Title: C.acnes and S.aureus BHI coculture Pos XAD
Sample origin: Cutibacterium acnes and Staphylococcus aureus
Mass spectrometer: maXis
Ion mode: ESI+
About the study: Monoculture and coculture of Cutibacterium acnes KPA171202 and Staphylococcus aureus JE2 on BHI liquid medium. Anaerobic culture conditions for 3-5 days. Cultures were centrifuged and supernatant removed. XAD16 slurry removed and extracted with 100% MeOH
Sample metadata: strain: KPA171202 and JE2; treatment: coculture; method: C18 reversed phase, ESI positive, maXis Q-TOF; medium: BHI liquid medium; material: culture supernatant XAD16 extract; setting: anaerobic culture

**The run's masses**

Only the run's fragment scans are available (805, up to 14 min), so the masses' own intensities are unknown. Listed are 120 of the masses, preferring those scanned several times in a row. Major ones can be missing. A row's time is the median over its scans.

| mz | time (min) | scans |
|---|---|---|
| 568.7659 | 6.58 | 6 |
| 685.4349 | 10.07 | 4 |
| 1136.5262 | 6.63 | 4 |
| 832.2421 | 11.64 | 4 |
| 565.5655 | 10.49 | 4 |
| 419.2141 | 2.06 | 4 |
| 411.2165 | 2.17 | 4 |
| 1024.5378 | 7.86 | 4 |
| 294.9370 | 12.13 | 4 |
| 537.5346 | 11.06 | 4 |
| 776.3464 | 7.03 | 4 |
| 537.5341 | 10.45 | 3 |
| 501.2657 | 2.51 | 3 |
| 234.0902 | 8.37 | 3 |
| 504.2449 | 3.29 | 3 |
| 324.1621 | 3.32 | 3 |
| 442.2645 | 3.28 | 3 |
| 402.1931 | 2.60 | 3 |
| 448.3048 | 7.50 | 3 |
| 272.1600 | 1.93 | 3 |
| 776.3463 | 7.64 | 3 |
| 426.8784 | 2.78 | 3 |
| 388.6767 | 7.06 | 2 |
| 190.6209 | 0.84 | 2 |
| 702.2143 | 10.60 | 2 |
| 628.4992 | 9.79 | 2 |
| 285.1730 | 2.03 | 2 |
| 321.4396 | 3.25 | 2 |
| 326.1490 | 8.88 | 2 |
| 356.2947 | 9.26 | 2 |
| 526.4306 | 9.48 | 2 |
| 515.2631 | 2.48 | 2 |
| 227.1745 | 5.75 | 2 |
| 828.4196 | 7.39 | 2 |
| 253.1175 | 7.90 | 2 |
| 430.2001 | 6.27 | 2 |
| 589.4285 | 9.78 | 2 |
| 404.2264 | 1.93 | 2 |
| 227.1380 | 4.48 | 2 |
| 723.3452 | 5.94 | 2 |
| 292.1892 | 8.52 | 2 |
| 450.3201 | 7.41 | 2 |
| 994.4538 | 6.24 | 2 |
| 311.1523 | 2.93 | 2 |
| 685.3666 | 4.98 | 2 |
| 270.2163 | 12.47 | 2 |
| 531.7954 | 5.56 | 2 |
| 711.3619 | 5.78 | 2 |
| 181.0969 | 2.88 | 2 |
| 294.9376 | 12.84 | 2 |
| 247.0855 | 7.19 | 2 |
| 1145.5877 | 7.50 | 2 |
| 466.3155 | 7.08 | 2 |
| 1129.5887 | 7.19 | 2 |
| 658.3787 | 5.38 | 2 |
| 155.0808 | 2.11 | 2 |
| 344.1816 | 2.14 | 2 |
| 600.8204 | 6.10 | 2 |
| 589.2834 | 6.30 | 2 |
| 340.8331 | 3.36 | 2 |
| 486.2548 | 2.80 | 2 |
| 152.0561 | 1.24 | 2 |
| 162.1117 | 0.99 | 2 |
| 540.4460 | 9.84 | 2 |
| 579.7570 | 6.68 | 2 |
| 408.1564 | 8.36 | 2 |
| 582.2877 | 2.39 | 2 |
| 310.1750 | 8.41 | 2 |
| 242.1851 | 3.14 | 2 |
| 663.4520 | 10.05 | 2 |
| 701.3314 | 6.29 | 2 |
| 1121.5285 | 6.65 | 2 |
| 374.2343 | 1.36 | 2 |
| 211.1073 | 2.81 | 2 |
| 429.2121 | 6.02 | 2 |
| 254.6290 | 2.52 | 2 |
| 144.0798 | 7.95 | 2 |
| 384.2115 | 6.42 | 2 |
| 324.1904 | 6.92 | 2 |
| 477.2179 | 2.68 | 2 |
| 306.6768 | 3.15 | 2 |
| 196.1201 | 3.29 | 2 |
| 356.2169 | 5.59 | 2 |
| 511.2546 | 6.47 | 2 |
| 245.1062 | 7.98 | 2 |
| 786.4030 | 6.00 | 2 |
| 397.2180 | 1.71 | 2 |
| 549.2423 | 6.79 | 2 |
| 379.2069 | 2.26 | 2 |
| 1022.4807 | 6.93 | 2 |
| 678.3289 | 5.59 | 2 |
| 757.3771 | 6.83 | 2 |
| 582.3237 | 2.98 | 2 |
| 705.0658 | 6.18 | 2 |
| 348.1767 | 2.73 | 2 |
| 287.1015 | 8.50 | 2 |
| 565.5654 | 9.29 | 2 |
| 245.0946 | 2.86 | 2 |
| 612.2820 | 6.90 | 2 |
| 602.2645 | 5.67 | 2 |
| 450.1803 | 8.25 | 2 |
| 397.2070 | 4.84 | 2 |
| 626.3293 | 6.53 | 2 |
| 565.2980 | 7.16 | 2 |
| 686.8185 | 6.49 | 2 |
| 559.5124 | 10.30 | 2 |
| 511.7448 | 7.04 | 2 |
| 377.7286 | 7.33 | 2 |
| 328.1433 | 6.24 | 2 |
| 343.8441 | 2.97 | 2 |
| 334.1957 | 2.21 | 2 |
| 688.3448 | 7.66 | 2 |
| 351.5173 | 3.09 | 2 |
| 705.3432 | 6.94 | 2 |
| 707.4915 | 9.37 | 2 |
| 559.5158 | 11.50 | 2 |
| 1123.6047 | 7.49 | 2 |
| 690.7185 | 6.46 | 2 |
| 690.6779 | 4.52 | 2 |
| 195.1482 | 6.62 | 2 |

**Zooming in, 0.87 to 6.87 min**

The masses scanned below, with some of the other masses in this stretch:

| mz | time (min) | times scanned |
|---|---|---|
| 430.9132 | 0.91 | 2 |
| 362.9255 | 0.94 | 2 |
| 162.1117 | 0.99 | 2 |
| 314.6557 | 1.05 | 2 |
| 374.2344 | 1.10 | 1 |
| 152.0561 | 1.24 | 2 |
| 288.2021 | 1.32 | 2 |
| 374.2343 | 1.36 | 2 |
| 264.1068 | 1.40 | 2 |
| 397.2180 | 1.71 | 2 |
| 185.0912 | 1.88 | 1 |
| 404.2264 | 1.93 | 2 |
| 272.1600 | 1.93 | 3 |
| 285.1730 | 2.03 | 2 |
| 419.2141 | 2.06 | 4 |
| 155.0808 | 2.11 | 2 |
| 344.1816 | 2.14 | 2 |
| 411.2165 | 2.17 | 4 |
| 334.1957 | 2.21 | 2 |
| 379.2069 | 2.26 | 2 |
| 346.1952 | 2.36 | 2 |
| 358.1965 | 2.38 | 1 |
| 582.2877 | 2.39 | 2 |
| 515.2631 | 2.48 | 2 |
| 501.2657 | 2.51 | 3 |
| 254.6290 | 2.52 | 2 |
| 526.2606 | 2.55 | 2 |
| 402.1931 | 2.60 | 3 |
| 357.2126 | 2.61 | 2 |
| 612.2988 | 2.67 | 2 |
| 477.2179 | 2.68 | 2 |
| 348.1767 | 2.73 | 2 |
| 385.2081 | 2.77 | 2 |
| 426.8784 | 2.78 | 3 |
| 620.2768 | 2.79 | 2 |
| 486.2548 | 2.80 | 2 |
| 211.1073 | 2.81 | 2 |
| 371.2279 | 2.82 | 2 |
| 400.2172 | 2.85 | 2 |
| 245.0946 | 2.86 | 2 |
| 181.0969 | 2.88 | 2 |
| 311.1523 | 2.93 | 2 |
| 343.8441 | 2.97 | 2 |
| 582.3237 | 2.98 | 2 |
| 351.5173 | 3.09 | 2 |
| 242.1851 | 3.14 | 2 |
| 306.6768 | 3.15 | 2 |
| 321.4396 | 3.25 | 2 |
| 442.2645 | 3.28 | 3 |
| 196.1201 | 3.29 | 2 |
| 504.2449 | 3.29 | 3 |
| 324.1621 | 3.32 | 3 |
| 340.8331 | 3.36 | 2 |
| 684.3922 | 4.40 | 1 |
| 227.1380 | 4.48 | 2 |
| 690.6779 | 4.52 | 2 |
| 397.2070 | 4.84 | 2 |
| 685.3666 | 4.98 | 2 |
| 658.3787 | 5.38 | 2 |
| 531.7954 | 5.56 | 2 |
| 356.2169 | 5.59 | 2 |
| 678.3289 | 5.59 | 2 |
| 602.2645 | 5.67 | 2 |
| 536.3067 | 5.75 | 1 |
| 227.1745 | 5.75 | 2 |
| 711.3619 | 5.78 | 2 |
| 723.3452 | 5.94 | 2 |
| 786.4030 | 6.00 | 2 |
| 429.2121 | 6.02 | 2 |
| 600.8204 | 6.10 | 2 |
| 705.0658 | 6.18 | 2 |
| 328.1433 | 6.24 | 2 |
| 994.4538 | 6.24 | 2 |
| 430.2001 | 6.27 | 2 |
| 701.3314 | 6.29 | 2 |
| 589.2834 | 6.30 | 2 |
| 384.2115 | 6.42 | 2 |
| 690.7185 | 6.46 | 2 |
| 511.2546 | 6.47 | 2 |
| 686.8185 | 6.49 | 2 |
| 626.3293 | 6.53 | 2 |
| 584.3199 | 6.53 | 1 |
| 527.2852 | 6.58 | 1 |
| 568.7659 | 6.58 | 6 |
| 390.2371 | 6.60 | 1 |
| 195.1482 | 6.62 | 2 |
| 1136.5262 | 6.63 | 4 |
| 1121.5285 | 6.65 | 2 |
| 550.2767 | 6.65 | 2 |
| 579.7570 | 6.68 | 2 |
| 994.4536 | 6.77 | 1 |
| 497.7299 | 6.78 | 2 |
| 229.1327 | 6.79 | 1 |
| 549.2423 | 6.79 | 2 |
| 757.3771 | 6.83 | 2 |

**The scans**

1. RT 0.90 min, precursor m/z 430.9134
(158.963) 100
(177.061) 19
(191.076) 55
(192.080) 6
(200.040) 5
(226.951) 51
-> Reads as salt cluster ion.

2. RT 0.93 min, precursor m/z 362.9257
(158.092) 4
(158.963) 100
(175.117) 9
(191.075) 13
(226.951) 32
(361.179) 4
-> Reads as salt cluster ion.

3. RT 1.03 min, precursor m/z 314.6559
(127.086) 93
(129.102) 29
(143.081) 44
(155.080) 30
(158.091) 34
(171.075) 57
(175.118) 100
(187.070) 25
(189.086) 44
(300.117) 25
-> Unassigned.

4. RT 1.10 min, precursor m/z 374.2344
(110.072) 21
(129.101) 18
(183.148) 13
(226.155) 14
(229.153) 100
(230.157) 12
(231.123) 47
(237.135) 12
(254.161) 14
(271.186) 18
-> Unassigned.

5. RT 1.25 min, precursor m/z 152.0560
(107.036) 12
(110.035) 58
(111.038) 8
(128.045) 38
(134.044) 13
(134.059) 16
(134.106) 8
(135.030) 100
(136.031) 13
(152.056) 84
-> Ion formula probably C5H6N5O+. The call may need more than this one scan.
Fragment ions: 110.035 C4H4N3O+; 135.030 C5H3N4O+; 152.056 precursor

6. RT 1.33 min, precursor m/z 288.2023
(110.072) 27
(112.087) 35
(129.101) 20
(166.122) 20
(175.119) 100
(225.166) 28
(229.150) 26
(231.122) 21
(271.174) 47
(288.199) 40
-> C12H26N5O3+; most likely C12H25N5O3 as [M+H]+. No structure assigned. Class: Carboxylic acids and derivatives. A better scan would help confirm this.
Fragment ions: 112.087 C5H10N3+; 166.122 C10H16NO+; 175.119 C6H15N4O2+; 271.174 C12H23N4O3+; 288.199 precursor

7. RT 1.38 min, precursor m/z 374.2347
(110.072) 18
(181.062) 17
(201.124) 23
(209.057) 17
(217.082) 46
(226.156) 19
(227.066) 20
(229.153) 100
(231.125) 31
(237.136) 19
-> Unknown.

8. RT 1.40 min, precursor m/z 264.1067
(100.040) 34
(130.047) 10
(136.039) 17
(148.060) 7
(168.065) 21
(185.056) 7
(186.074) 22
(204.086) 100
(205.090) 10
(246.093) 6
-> C10H18NO7+; most likely C10H17NO7 as [M+H]+. No structure assigned. A better scan would help confirm this.
Fragment ions: 136.039 C7H6NO2+; 148.060 C5H10NO4+; 168.065 C8H10NO3+; 204.086 C8H14NO5+

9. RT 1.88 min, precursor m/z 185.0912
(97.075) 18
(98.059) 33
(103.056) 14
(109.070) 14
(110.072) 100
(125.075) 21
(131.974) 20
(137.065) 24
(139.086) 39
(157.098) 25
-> C8H13N2O3+; most likely C8H12N2O3 as [M+H]+. No structure assigned.
Fragment ions: 97.075 C5H9N2+; 98.059 C5H8NO+; 139.086 C7H11N2O+

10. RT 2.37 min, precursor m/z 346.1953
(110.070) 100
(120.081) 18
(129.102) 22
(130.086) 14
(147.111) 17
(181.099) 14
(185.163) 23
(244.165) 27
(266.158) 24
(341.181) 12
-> Ion formula probably C15H28N3O6+. The call may need more than this one scan.
Fragment ions: 110.070 C5H8N3+; 120.081 C8H10N+; 129.102 C6H13N2O+; 130.086 C6H12NO2+; 185.163 C10H21N2O+; 244.165 C11H22N3O3+; 266.158 C11H24NO6+

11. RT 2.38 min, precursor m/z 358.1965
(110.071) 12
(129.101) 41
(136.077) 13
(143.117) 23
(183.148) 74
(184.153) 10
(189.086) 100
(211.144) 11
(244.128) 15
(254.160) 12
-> C16H28N3O6+; most likely C16H27N3O6 as [M+H]+. No structure assigned.
Fragment ions: 110.071 C5H8N3+; 129.101 C6H13N2O+; 143.117 C7H15N2O+; 183.148 C10H19N2O+; 189.086 C7H13N2O4+; 211.144 C11H19N2O2+; 244.128 C10H18N3O4+; 254.160 C10H24NO6+

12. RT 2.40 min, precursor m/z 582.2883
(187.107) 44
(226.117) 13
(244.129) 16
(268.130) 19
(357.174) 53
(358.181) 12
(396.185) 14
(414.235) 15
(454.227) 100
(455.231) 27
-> C25H40N7O9+; most likely C25H39N7O9 as [M+H]+. No structure assigned.
Fragment ions: 187.107 C8H15N2O3+; 357.174 C15H25N4O6+; 396.185 C17H26N5O6+; 454.227 C20H32N5O7+
Structure candidates for C25H39N7O9 [M+H]+, most likely first: CC(N)C(=O)NCC(=O)N1CCCC1C(=O)N1CC(O)CC1C(=O)NCC(=O)N1CCCC1C(=O)NC(C)C(=O)O (in silico) 0.16; none of these 0.84

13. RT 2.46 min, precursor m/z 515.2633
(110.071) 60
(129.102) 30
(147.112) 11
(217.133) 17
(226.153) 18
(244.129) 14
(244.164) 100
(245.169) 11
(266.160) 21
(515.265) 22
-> Fragments with one fitting formula: 129.102 C6H13N2O+.

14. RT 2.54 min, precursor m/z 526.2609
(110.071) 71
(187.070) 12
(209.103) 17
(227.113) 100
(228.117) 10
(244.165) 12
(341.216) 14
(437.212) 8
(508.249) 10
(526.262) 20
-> Tentatively CC(C)CC(NC(=O)CNC(=O)C(N)CCC(=O)O)C(=O)NC(Cc1cnc[nH]1)C(=O)NC(C)C(=O)O or a related isomer (C22H35N7O8, [M+H]+). Class: Polypeptides.
Fragment ions: 110.071 C5H8N3+; 187.070 C7H11N2O4+; 209.103 C9H13N4O2+; 227.113 C9H15N4O3+; 244.165 C11H22N3O3+; 437.212 C19H29N6O6+; 508.249 C22H34N7O7+; 526.262 precursor
Structure candidates for C22H35N7O8 [M+H]+, most likely first: CC(C)CC(NC(=O)CNC(=O)C(N)CCC(=O)O)C(=O)NC(Cc1cnc[nH]1)C(=O)NC(C)C(=O)O 0.24; CCC(C)C(NC(=O)CNC(=O)C(N)CCC(=O)O)C(=O)NC(Cc1cnc[nH]1)C(=O)NC(C)C(=O)O (in silico) 0.03; none of these 0.73

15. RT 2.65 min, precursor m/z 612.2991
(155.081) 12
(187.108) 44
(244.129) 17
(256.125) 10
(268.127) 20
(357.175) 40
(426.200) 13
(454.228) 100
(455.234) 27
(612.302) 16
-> Ion formula probably C26H42N7O10+.
Fragment ions: 155.081 C7H11N2O2+; 187.108 C8H15N2O3+; 268.127 C12H18N3O4+; 426.200 C23H28N3O5+; 454.228 C20H32N5O7+; 612.302 precursor

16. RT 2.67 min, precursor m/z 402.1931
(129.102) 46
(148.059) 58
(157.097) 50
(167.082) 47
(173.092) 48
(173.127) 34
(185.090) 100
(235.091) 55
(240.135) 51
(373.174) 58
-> Fragments with one fitting formula: 129.102 C6H13N2O+.

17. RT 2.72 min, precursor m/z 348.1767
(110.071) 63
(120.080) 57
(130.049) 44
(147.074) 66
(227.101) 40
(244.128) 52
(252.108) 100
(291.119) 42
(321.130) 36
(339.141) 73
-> Fragments with one fitting formula: 130.049 C5H8NO3+, 120.080 C8H10N+. Commonly read as 120.080 (phenylalanine immonium), though other structures fit.

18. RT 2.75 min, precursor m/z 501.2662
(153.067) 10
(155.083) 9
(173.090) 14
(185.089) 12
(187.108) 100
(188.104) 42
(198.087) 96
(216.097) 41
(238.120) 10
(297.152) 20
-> Ion formula probably C21H37N6O8+.
Fragment ions: 185.089 C6H11N5O2+•; 187.108 C8H15N2O3+; 198.087 C8H12N3O3+; 216.097 C8H14N3O4+

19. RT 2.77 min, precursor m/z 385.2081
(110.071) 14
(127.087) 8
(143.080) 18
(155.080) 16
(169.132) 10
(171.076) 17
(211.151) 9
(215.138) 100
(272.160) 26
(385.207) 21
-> Ion formula probably C17H29N4O6+.
Fragment ions: 110.071 C5H8N3+; 143.080 C6H11N2O2+; 155.080 C7H11N2O2+; 171.076 C7H11N2O3+; 215.138 C10H19N2O3+; 272.160 C12H22N3O4+; 385.207 precursor

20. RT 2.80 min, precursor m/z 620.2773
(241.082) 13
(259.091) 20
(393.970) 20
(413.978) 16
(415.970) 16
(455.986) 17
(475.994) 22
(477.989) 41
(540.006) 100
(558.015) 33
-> Composition C25H42N5O13+; not identified further. A better scan would help confirm this. Some main peaks are unassigned, so the spectrum may be mixed.

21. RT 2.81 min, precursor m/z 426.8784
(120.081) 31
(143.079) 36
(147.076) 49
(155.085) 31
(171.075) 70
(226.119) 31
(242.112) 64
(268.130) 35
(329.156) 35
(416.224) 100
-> Fragments with one fitting formula: 171.075 C7H11N2O3+, 155.085 C12H11+, 147.076 C5H11N2O3+.

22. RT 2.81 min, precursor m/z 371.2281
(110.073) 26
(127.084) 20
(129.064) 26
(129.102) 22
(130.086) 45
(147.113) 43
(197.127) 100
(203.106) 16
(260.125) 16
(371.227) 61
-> C17H31N4O5+; most likely C17H30N4O5 as [M+H]+. No structure assigned.
Fragment ions: 129.102 C6H13N2O+; 130.086 C6H12NO2+; 147.113 C6H15N2O2+; 197.127 C10H17N2O2+; 203.106 C13H15O2+; 371.227 precursor
Structure candidates for C17H30N4O5 [M+H]+, most likely first: Pyroglutamylisoleucyllysine, CCC(C)C(NC(=O)C1CCC(=O)N1)C(=O)NC(CCCCN)C(=O)O 0.11; PyroGlu-Leu-Lys, CC(C)CC(NC(=O)C1CCC(=O)N1)C(=O)NC(CCCCN)C(=O)O 0.11; none of these 0.78

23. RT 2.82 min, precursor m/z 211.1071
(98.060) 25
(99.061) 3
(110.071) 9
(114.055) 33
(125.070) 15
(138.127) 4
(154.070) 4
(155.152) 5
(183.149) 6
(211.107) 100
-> C10H15N2O3+; most likely C10H14N2O3 as [M+H]+. No structure assigned. A better scan would help confirm this.
Fragment ions: 98.060 C5H8NO+; 114.055 C5H8NO2+; 125.070 C6H9N2O+; 211.107 precursor

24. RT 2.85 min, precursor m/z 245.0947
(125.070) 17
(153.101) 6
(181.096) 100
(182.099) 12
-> Tentatively Cyclo(L-Pro-OMet), C[S+]([O-])CCC1NC(=O)C2CCCN2C1=O or a related isomer (C10H16N2O3S, [M+H]+). Class: Carboxylic acids and derivatives.
Fragment ions: 125.070 C6H9N2O+; 153.101 C8H13N2O+; 181.096 C9H13N2O2+

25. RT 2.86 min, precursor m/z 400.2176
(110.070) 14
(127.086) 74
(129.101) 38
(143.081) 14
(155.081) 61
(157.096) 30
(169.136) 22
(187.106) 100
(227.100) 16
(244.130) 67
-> C17H30N5O6+; most likely C17H29N5O6 as [M+H]+. No structure assigned. Class: Polypeptides.
Fragment ions: 110.070 C5H8N3+; 127.086 C6H11N2O+; 129.101 C6H13N2O+; 143.081 C6H11N2O2+; 155.081 C7H11N2O2+; 187.106 C8H15N2O3+; 227.100 C8H13N5O3+•

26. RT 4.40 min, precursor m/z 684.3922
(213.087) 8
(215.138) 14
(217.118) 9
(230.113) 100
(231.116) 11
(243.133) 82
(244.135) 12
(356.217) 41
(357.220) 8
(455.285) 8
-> C31H54N7O10+; most likely C31H53N7O10 as [M+H]+. No structure assigned. Class: Carboxylic acids and derivatives.
Fragment ions: 215.138 C10H19N2O3+

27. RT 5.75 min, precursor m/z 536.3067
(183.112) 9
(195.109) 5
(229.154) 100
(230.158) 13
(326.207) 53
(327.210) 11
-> C26H42N5O7+; most likely C26H41N5O7 as [M+H]+. No structure assigned. Class: Polypeptides.
Fragment ions: 183.112 C9H15N2O2+; 229.154 C11H21N2O3+; 326.207 C16H28N3O4+
Structure candidates for C26H41N5O7 [M+H]+, most likely first: CCC(C)C(NC(=O)C1CCCN1C(=O)C1CCCN1C(=O)C(NC(=O)C1CCC(=O)N1)C(C)C)C(=O)O (in silico) 0.10; CC(C)CC(NC(=O)C1CCCN1C(=O)C1CCCN1C(=O)C(NC(=O)C1CCC(=O)N1)C(C)C)C(=O)O (in silico) 0.06; none of these 0.84

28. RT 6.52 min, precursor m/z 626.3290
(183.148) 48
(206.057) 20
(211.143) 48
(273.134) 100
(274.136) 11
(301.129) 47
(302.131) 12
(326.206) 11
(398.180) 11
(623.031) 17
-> C31H44N7O7+; most likely C31H43N7O7 as [M+H]+. No structure assigned.
Fragment ions: 183.148 C10H19N2O+; 211.143 C11H19N2O2+; 301.129 C15H17N4O3+; 398.180 C20H24N5O4+

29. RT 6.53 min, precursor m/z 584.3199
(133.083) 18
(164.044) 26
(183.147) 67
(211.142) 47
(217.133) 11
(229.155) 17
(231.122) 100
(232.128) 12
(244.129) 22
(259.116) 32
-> No confident match or formula.

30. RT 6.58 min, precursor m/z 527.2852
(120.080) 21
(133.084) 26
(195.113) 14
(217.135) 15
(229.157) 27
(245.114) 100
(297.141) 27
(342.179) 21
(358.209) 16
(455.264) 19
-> Fragments with one fitting formula: 120.080 C8H10N+. Commonly read as 120.080 (phenylalanine immonium), though other structures fit.

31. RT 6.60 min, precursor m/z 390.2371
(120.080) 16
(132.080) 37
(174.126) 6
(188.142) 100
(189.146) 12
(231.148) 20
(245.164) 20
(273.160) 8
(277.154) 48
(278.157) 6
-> Ion formula probably C21H32N3O4+.
Fragment ions: 120.080 C8H10N+; 132.080 C9H10N+; 174.126 C12H16N+; 188.142 C13H18N+; 231.148 C14H19N2O+; 245.164 C15H21N2O+; 273.160 C16H21N2O2+; 277.154 C15H21N2O3+

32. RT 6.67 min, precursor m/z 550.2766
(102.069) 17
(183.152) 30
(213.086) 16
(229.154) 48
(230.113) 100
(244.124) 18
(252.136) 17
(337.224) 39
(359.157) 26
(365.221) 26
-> No annotation.

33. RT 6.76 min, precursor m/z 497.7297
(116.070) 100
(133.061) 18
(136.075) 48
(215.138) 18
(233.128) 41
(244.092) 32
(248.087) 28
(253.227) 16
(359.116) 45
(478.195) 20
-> Fragments with one fitting formula: 116.070 C5H10NO2+.

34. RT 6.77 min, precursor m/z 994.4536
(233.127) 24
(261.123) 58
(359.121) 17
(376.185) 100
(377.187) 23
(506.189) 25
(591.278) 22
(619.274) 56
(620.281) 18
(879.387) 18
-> Ion formula probably C47H64N9O15+.
Fragment ions: 233.127 C13H17N2O2+; 261.123 C14H17N2O3+

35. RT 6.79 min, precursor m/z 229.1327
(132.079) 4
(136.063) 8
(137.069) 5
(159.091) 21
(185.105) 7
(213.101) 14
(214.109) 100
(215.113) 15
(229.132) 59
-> Composition C14H17N2O+; not identified further. Class: Diazines.
Fragment ions: 159.091 C10H11N2+; 213.101 C13H13N2O+; 214.109 C13H14N2O+•; 229.132 precursor

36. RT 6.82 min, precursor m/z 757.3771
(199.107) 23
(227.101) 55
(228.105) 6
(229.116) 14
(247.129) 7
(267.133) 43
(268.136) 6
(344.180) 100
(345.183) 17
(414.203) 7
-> Ion formula probably C37H53N6O11+.
Fragment ions: 199.107 C9H15N2O3+; 227.101 C10H15N2O4+; 229.116 C10H17N2O4+; 344.180 C15H26N3O6+

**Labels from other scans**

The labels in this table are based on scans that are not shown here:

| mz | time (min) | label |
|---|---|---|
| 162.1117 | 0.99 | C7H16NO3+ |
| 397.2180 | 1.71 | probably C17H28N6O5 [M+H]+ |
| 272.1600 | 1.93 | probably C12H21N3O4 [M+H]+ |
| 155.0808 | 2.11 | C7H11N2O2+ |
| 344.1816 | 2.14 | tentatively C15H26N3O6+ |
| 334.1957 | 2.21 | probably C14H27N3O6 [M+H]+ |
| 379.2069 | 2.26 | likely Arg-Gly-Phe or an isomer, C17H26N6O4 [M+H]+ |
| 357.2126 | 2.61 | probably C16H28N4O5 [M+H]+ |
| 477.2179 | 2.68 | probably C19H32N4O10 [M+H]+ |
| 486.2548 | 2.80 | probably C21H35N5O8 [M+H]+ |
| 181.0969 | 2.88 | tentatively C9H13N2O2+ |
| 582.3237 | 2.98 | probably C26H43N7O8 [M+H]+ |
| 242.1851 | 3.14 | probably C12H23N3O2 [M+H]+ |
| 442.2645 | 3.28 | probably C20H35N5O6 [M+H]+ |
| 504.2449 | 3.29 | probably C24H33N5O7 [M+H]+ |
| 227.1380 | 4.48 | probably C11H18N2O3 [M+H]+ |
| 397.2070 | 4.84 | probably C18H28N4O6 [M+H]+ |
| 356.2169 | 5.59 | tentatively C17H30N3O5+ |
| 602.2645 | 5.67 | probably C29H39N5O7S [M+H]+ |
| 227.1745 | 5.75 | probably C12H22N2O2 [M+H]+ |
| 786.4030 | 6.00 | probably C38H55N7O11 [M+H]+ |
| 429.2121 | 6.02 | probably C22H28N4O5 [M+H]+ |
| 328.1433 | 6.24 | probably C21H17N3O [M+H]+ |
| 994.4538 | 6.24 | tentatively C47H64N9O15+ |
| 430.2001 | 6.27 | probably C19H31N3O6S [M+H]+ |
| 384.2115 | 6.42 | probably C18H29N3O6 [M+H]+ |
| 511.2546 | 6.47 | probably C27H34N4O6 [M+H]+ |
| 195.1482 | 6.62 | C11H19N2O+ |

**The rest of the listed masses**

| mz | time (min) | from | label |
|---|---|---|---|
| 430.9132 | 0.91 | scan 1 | probably a salt cluster ion |
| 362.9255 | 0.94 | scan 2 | probably a salt cluster ion |
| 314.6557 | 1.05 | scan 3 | no label |
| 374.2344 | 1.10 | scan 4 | no label |
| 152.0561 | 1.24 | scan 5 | tentatively C5H6N5O+ |
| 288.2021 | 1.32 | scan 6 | probably C12H25N5O3 [M+H]+ |
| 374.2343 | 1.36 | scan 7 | no label |
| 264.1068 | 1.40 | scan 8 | probably C10H17NO7 [M+H]+ |
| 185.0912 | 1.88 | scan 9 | probably C8H12N2O3 [M+H]+ |
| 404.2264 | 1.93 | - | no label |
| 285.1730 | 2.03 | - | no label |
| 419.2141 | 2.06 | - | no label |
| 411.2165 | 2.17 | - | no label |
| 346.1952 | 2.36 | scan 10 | tentatively C15H28N3O6+ |
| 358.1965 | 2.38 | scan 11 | probably C16H27N3O6 [M+H]+ |
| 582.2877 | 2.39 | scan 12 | probably C25H39N7O9 [M+H]+ |
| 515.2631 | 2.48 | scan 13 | no label |
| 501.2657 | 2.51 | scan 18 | tentatively C21H37N6O8+ |
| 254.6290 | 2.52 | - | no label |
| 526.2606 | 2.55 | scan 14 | tentatively CC(C)CC(NC(=O)CNC(=O)C(N)CCC(=O)O)C(=O)NC(Cc1cnc[nH]1)C(=O)NC(C)C(=O)O or an isomer, C22H35N7O8 [M+H]+ |
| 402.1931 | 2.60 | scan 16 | no label |
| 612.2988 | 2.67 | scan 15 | tentatively C26H42N7O10+ |
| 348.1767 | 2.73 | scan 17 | no label |
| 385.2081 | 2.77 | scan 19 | tentatively C17H29N4O6+ |
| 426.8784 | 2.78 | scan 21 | no label |
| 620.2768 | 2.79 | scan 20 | probably C25H42N5O13+ (the spectrum may be mixed) |
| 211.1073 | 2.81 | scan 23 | probably C10H14N2O3 [M+H]+ |
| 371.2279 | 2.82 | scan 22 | probably C17H30N4O5 [M+H]+ |
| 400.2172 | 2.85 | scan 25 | probably C17H29N5O6 [M+H]+ |
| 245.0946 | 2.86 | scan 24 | tentatively Cyclo(L-Pro-OMet) or an isomer, C10H16N2O3S [M+H]+ |
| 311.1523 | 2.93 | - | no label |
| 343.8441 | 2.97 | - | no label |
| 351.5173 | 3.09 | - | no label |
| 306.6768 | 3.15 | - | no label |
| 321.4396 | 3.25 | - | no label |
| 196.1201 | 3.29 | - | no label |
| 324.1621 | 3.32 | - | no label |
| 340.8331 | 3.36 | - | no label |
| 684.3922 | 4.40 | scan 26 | probably C31H53N7O10 [M+H]+ |
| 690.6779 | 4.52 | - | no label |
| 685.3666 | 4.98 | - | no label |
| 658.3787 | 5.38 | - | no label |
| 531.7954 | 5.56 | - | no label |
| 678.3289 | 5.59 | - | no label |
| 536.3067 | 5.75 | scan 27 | probably C26H41N5O7 [M+H]+ |
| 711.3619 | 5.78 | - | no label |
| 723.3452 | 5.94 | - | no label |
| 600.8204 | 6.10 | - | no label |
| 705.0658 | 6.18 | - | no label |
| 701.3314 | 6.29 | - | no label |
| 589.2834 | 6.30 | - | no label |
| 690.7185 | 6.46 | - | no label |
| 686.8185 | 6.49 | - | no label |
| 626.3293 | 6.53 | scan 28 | probably C31H43N7O7 [M+H]+ |
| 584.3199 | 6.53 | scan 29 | no label |
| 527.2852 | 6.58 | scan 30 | no label |
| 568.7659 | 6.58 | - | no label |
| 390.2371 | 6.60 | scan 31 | tentatively C21H32N3O4+ |
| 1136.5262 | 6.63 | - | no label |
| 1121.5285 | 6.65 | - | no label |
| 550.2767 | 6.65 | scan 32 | no label |
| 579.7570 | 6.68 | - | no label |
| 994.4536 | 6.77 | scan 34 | tentatively C47H64N9O15+ |
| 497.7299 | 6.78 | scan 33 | no label |
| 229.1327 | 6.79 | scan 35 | C14H17N2O+ |
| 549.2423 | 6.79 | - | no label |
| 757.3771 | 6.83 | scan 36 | tentatively C37H53N6O11+ |